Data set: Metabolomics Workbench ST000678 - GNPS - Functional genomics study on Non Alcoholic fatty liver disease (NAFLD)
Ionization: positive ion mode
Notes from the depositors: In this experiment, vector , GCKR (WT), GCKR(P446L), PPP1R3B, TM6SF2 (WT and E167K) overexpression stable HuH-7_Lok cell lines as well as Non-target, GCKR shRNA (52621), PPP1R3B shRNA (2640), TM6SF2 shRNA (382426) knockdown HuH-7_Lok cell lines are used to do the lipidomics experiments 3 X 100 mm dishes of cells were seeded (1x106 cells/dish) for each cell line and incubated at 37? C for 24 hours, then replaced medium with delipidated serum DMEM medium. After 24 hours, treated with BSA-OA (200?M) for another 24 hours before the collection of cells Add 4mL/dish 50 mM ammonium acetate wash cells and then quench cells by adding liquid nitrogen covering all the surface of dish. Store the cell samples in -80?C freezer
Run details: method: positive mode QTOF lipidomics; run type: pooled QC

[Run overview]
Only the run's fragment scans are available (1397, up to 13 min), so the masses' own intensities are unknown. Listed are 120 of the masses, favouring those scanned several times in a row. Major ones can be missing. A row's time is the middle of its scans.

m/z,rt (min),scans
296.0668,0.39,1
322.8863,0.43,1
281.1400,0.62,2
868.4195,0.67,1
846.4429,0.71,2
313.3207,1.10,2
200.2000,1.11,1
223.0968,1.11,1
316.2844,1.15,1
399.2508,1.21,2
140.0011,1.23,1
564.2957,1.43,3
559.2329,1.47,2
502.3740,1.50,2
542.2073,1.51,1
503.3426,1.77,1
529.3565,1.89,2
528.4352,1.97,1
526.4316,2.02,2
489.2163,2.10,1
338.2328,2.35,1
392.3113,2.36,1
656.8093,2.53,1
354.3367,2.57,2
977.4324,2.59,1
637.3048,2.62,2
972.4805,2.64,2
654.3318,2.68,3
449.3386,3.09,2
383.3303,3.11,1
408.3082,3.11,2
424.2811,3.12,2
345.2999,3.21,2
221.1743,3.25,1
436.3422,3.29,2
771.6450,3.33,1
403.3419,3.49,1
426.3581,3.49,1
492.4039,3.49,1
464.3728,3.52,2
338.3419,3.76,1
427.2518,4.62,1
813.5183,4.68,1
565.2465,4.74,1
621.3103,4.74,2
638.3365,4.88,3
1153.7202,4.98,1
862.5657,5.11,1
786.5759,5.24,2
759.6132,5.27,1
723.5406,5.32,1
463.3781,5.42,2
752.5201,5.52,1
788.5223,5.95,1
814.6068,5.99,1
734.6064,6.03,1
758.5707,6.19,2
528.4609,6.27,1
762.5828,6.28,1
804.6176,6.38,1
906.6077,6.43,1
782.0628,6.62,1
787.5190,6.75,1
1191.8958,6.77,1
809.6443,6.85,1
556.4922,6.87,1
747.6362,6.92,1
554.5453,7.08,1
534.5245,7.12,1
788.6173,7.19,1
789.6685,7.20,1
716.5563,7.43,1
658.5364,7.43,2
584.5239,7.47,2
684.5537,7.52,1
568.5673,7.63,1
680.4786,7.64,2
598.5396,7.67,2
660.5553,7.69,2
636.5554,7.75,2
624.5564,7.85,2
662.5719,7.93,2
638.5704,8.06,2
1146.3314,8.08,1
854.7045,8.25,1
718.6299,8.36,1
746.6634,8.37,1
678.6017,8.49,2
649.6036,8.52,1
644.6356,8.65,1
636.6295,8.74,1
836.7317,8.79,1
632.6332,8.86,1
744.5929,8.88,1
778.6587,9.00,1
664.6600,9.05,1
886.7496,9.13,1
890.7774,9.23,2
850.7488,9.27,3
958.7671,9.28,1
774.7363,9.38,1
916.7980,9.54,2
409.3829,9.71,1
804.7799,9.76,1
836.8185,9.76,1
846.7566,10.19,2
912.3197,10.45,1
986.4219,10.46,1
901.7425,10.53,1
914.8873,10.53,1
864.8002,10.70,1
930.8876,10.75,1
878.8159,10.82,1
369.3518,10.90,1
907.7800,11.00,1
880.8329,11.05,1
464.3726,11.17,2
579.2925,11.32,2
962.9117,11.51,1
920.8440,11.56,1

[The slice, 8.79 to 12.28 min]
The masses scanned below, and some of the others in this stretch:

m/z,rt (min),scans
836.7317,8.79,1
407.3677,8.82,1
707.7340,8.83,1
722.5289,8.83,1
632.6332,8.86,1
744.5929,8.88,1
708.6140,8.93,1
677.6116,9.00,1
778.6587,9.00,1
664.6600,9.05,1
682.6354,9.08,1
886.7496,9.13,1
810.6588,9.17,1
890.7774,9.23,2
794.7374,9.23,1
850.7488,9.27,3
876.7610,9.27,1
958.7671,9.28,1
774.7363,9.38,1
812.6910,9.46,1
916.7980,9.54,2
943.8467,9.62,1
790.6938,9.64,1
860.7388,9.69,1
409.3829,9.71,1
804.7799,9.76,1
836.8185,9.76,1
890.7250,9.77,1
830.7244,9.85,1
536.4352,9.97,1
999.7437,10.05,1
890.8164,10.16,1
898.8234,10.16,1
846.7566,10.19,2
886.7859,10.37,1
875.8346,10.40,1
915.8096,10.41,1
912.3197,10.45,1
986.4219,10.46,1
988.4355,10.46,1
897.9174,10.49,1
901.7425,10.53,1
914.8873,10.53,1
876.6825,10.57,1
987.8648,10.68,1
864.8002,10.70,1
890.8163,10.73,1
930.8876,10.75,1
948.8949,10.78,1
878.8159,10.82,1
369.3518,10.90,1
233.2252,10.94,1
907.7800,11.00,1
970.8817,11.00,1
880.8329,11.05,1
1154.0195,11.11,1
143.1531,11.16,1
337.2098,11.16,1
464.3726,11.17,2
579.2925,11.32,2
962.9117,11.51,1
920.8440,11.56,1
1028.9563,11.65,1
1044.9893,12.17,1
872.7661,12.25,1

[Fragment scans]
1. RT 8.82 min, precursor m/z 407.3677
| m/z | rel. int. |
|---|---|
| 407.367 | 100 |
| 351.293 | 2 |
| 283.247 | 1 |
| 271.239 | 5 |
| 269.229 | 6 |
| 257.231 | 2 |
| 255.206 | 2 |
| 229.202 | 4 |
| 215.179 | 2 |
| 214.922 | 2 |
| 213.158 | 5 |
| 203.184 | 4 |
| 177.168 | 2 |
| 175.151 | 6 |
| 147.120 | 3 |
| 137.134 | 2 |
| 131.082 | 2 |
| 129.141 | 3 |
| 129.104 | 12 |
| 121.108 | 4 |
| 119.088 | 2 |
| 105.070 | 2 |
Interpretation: By mass alone: 105.070 C8H9+. Formula: undetermined. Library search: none.

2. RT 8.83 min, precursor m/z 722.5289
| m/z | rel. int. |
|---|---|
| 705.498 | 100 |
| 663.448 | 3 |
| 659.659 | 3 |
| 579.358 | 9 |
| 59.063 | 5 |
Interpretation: Best ion formula, uncertain: C45H73NO4P+. Confidence 0.51.
Chance of each structure for C45H69O4P [M+NH4]+: tris(4-nonylphenyl) phosphate, CCCCCCCCCc1ccc(OP(=O)(Oc2ccc(CCCCCCCCC)cc2)Oc2ccc(CCCCCCCCC)cc2)cc1 20%; tris(2-nonylphenyl) phosphate, CCCCCCCCCc1ccccc1OP(=O)(Oc1ccccc1CCCCCCCCC)Oc1ccccc1CCCCCCCCC 5%; (3-nonylphenyl) bis(4-nonylphenyl) phosphate, CCCCCCCCCc1ccc(OP(=O)(Oc2ccc(CCCCCCCCC)cc2)Oc2cccc(CCCCCCCCC)c2)cc1 3%; CC(C)CCCCCCc1ccc(OP(=O)(Oc2ccc(CCCCCCC(C)C)cc2)Oc2ccc(CCCCCCC(C)C)cc2)cc1 (in silico) 3%; other 69%
Peak assignments: 579.358 C36H52O4P+ (C9H21N lost); 705.498 C45H70O4P+ (NH3 lost)

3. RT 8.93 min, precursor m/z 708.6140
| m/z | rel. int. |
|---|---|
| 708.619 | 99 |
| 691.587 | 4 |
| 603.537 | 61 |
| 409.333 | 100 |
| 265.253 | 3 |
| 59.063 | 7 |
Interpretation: Formula: undetermined. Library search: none.

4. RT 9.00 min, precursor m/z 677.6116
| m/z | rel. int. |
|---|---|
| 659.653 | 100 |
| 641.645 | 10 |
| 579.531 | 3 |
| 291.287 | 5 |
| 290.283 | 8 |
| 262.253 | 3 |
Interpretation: Best ion formula, uncertain: C43H81O5+. Much of the strong signal is not assigned to this ion.

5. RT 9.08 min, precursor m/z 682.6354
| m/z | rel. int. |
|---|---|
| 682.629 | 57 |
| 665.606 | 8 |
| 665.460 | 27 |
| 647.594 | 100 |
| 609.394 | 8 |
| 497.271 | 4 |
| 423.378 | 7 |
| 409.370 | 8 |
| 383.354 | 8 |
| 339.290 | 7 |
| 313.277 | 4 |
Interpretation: Likely formula C42H80O5 ([M+NH4]+, ion C42H84NO5+). A better scan would help confirm this. Confidence 0.90.
Peak assignments: 339.290 C21H39O3+; 647.594 C42H79O4+ (H2O + NH3 lost); 665.606 C42H81O5+ (NH3 lost); 682.629 C42H84NO5+ precursor

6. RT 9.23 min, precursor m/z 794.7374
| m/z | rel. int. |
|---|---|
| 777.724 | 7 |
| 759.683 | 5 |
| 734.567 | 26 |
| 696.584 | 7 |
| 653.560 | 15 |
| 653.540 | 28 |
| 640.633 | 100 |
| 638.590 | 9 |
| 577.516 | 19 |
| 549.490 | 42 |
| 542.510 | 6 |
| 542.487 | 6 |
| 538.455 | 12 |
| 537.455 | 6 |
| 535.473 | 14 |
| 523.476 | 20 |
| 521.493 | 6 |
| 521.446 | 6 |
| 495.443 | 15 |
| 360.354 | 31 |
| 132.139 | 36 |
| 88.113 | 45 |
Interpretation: By mass alone: 132.139 C7H18NO+, 88.113 C5H14N+. Formula: undetermined. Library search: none.

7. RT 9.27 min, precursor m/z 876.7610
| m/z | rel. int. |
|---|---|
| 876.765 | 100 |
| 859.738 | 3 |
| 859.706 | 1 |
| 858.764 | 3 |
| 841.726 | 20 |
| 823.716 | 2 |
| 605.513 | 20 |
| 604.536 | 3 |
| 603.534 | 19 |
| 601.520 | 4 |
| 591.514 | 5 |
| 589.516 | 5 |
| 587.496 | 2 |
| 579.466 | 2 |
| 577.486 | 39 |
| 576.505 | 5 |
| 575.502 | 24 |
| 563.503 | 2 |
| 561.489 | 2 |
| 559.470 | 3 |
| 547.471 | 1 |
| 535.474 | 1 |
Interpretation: Best ion formula, uncertain: C54H102NO7+. Confidence 0.85.
Peak assignments: 559.470 C36H63O4+; 561.489 C36H65O4+; 563.503 C36H67O4+; 575.502 C37H67O4+; 589.516 C38H69O4+; 601.520 C39H69O4+; 603.534 C39H71O4+; 605.513 C38H69O5+; 823.716 C54H95O5+ (2 H2O + NH3 lost); 841.726 C54H97O6+ (H2O + NH3 lost); 859.738 C54H99O7+ (NH3 lost); 876.765 C54H102NO7+ precursor

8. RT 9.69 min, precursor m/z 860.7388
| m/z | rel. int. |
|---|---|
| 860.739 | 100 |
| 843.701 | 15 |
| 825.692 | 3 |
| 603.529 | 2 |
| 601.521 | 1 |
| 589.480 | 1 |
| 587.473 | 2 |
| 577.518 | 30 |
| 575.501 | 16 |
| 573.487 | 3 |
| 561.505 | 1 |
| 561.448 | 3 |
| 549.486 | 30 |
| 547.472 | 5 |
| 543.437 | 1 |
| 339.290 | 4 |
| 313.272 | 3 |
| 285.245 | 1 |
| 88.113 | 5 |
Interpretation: Best ion formula, uncertain: C53H98NO7+.
Peak assignments: 313.272 C19H37O3+; 339.290 C21H39O3+; 547.472 C35H63O4+; 549.486 C35H65O4+; 561.448 C35H61O5+; 573.487 C37H65O4+; 575.501 C37H67O4+; 577.518 C37H69O4+; 589.480 C37H65O5+; 825.692 C53H93O6+ (H2O + NH3 lost); 860.739 C53H98NO7+ precursor

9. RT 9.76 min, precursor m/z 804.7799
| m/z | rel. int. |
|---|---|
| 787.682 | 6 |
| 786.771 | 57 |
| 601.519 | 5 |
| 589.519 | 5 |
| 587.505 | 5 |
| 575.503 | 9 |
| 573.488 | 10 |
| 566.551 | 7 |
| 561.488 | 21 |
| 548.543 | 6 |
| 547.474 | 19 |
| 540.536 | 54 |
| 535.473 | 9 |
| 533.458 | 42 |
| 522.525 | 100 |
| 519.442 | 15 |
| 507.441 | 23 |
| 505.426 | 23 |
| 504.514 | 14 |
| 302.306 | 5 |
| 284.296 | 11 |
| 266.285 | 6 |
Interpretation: Best ion formula, uncertain: C52H102NO4+. Confidence 0.53.
Chance of each structure for C52H101NO4 [M+H]+: CCCCCCCCC=CCCCCCCCC(=O)OCC(NC(=O)CCCCCCCCCCCCCCC)C(O)CCCCCCCCCCCCCCC (in silico) 14%; other 86%
Peak assignments: 266.285 C18H36N+; 284.296 C18H38NO+; 302.306 C18H40NO2+; 504.514 C34H66NO+; 507.441 C32H59O4+; 522.525 C34H68NO2+; 535.473 C34H63O4+; 540.536 C34H70NO3+; 548.543 C36H70NO2+; 566.551 C36H72NO3+; 786.771 C52H100NO3+ (H2O lost)

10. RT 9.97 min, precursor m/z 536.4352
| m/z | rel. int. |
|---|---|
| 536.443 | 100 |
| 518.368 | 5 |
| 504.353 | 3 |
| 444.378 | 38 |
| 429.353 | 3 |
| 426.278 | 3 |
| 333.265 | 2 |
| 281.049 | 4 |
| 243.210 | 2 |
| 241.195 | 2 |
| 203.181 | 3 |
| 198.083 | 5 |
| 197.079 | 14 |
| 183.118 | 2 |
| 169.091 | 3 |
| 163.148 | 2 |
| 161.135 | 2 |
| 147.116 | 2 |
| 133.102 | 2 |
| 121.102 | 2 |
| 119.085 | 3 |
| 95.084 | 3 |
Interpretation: By mass alone: 163.148 C12H19+, 147.116 C11H15+, 119.085 C9H11+. Formula: undetermined. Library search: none.

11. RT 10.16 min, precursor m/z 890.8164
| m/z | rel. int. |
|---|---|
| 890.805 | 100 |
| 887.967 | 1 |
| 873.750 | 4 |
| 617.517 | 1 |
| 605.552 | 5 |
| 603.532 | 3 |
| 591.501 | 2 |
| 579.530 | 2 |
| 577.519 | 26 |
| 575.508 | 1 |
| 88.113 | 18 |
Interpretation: The ion is C56H108NO6+. Confidence 0.96. Class: Glycerolipids. A better scan would help confirm this.
Peak assignments: 577.519 C37H69O4+; 591.501 C37H67O5+; 603.532 C39H71O4+; 605.552 C39H73O4+

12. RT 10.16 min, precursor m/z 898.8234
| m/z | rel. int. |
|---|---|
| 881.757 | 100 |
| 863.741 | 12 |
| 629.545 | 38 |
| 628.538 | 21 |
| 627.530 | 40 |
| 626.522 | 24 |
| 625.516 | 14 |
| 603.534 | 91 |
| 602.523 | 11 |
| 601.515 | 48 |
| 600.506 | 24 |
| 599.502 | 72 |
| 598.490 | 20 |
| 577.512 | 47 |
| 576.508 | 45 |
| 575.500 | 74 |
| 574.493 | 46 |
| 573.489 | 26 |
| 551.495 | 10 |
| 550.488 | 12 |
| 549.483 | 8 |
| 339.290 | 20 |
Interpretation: Best ion formula, uncertain: C58H108NO5+.

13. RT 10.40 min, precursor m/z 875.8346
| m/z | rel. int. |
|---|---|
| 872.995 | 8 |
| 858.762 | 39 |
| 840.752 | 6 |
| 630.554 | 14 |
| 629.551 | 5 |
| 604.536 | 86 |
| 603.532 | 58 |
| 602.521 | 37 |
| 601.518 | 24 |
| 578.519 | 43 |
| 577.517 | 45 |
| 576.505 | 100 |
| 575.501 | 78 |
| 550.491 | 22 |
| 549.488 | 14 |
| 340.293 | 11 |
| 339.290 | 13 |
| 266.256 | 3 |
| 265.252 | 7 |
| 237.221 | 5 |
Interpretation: Best ion formula, uncertain: C57H109O5+. What was isolated is the M+2 isotope of that ion.

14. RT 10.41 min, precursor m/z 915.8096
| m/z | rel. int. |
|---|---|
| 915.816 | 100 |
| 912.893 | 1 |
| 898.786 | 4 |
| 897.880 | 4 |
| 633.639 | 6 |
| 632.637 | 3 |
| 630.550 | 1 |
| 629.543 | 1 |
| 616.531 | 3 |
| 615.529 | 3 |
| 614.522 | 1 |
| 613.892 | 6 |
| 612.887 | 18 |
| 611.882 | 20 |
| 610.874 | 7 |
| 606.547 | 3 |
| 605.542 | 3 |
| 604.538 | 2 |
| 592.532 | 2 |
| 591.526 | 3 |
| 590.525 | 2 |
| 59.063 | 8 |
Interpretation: Best ion formula, uncertain: C57H107N2O6+. Another ion of the same compound would help confirm this.

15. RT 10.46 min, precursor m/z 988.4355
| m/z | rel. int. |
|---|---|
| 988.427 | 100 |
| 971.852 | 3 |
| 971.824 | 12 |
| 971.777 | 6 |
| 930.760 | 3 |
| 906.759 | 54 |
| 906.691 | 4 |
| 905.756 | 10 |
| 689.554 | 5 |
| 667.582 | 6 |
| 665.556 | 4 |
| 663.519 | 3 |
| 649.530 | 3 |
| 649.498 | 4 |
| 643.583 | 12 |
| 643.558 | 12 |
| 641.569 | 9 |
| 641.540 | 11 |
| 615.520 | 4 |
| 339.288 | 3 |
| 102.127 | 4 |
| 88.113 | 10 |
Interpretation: By mass alone: 102.127 C6H16N+, 88.113 C5H14N+. Formula: undetermined. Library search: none.

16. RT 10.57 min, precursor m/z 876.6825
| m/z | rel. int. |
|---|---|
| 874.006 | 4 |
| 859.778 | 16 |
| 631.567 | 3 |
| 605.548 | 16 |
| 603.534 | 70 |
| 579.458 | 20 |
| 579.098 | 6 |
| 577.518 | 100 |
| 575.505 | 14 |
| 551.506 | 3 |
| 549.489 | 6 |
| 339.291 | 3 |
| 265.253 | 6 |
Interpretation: Best ion formula, uncertain: C50H96NNaO7P+. The call may need more than this one scan. Confidence 0.66.
Peak assignments: 265.253 C18H33O+; 549.489 C35H65O4+; 575.505 C37H67O4+

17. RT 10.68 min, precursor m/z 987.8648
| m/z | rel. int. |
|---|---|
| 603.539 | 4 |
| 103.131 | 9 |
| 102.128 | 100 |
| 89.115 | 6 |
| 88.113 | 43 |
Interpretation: By mass alone: 102.128 C6H16N+, 88.113 C5H14N+. Formula: undetermined. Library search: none.

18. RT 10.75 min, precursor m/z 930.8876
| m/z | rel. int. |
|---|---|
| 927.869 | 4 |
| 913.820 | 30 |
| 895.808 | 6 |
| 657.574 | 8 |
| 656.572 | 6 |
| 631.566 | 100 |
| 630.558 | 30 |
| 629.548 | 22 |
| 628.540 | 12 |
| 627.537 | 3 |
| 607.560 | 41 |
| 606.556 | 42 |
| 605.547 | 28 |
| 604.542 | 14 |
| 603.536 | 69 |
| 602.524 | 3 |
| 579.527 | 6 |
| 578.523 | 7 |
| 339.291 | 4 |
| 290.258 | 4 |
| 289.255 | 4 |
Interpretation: Best ion formula, uncertain: C60H116NO5+. Another ion of the same compound would help confirm this. Confidence 0.57.
Peak assignments: 603.536 C39H71O4+; 605.547 C39H73O4+; 630.558 C41H74O4+•; 631.566 C41H75O4+

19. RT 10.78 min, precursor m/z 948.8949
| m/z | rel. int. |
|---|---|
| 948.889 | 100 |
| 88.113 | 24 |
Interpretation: Best ion formula, uncertain: C60H118NO6+.

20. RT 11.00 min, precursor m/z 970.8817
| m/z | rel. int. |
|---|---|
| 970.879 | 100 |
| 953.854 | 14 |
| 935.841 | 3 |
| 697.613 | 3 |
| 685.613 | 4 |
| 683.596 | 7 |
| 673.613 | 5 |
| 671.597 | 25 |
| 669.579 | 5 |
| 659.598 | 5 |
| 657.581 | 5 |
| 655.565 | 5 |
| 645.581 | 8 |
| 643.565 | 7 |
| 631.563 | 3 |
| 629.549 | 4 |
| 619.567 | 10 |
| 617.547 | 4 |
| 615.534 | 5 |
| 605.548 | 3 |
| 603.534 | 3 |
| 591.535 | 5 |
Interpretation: Level 3: TG 59:4 | C62H112O6 | [M+NH4]+.
Peak assignments: 591.535 C38H71O4+; 603.534 C39H71O4+; 605.548 C39H73O4+; 615.534 C40H71O4+; 617.547 C40H73O4+; 619.567 C40H75O4+; 629.549 C41H73O4+; 631.563 C41H75O4+; 643.565 C42H75O4+; 645.581 C42H77O4+; 655.565 C43H75O4+; 657.581 C43H77O4+; 659.598 C43H79O4+; 669.579 C44H77O4+; 671.597 C44H79O4+; 673.613 C44H81O4+; 683.596 C45H79O4+; 685.613 C45H81O4+; 697.613 C46H81O4+; 935.841 C62H111O5+ (H2O + NH3 lost); 953.854 C62H113O6+ (NH3 lost); 970.879 C62H116NO6+ precursor

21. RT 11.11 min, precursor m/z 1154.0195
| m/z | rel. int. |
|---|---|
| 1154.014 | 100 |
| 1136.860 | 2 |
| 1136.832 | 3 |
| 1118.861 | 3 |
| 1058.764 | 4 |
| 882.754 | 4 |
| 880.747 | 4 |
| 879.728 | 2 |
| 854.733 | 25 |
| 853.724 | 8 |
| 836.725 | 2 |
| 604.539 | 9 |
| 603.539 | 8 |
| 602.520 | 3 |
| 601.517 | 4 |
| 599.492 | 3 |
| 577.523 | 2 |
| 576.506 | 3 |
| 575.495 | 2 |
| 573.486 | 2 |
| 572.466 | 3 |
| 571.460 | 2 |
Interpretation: Likely the lipid PE 64:2 (C69H134NO8P, [M+NH4]+).

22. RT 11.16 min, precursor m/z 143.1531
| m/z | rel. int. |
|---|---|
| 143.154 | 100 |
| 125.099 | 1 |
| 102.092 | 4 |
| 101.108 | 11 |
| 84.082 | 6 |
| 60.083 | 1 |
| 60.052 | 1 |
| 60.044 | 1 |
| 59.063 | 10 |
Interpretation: Likely formula C8H18N2 ([M+H]+, ion C8H19N2+). Confidence 0.87. Class: Organonitrogen compounds.
Chance of each structure for C8H18N2 [M+H]+: N,N'-di(propan-2-yl)ethene-1,2-diamine, CC(C)NC=CNC(C)C 6%; N,N'-di(propan-2-yl)ethanimidamide, CC(=NC(C)C)NC(C)C 6%; other 88%
Peak assignments: 84.082 C5H10N+ (C3H9N lost); 101.108 C5H13N2+ (C3H6 lost); 143.154 C8H19N2+ precursor

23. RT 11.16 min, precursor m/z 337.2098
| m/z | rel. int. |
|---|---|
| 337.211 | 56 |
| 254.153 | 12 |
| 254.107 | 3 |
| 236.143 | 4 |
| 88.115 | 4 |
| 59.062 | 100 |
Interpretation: Best ion formula, uncertain: C18H29N2O4+. Much of the strong signal is not assigned to this ion.

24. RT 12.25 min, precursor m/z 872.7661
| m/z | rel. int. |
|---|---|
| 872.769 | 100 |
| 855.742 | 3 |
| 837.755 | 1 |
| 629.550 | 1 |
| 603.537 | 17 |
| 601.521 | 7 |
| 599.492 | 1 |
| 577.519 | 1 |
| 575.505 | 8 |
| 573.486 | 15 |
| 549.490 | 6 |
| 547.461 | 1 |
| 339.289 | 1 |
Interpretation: triacylglycerol; TG 52:4; C55H98O6; [M+NH4]+.
Peak assignments: 339.289 C21H39O3+; 549.490 C35H65O4+; 573.486 C37H65O4+; 575.505 C37H67O4+; 601.521 C39H69O4+; 603.537 C39H71O4+; 855.742 C55H99O6+ (NH3 lost); 872.769 C55H102NO6+ precursor

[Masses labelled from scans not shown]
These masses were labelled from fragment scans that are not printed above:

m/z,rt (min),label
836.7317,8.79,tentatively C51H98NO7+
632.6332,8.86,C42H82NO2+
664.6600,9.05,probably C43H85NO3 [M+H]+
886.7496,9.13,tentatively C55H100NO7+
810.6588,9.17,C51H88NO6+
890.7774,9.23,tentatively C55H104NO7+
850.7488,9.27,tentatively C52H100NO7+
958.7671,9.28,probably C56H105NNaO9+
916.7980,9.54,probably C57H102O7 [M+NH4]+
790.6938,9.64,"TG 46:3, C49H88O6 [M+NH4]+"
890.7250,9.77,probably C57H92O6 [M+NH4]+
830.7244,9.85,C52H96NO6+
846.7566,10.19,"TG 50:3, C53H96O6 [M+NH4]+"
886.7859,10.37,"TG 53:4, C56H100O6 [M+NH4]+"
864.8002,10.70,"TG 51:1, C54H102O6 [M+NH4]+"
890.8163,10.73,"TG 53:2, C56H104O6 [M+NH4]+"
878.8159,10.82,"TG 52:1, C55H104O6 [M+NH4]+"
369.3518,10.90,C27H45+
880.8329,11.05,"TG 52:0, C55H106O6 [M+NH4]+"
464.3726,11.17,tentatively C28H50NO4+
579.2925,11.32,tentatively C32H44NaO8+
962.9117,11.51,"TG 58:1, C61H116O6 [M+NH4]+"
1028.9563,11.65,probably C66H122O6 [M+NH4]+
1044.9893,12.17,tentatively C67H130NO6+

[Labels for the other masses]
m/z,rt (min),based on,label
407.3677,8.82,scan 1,unlabelled
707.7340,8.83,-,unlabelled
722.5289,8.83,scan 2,tentatively C45H73NO4P+
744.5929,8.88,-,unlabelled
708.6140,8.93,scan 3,unlabelled
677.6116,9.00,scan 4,tentatively C43H81O5+ (the spectrum may be mixed)
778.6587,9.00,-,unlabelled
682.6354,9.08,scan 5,probably C42H80O5 [M+NH4]+
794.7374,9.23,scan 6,unlabelled
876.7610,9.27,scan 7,tentatively C54H102NO7+
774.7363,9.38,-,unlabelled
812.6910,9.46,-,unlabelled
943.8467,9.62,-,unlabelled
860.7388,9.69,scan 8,tentatively C53H98NO7+
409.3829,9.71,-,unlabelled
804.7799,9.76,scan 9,tentatively C52H102NO4+
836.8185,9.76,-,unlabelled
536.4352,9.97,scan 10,unlabelled
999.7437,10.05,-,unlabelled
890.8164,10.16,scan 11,probably C56H108NO6+
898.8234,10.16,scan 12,tentatively C58H108NO5+
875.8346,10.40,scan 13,perhaps an isotope peak of C57H109O5+
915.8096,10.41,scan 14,tentatively C57H107N2O6+
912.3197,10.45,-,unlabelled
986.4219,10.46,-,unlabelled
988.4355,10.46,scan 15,unlabelled
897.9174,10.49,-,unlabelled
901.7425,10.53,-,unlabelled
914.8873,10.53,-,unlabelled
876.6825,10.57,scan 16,tentatively C50H96NNaO7P+
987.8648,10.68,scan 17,unlabelled
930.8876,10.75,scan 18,tentatively C60H116NO5+
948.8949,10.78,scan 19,tentatively C60H118NO6+
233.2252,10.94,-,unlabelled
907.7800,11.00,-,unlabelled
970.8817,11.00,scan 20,"TG 59:4, C62H112O6 [M+NH4]+"
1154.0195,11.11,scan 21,"likely PE 64:2, C69H134NO8P [M+NH4]+"
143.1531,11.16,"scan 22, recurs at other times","probably C8H18N2 [M+H]+ (perhaps background, or a peak's tail)"
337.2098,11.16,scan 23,tentatively C18H29N2O4+ (the spectrum may be mixed)
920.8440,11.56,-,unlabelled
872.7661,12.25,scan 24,"TG 52:4, C55H98O6 [M+NH4]+"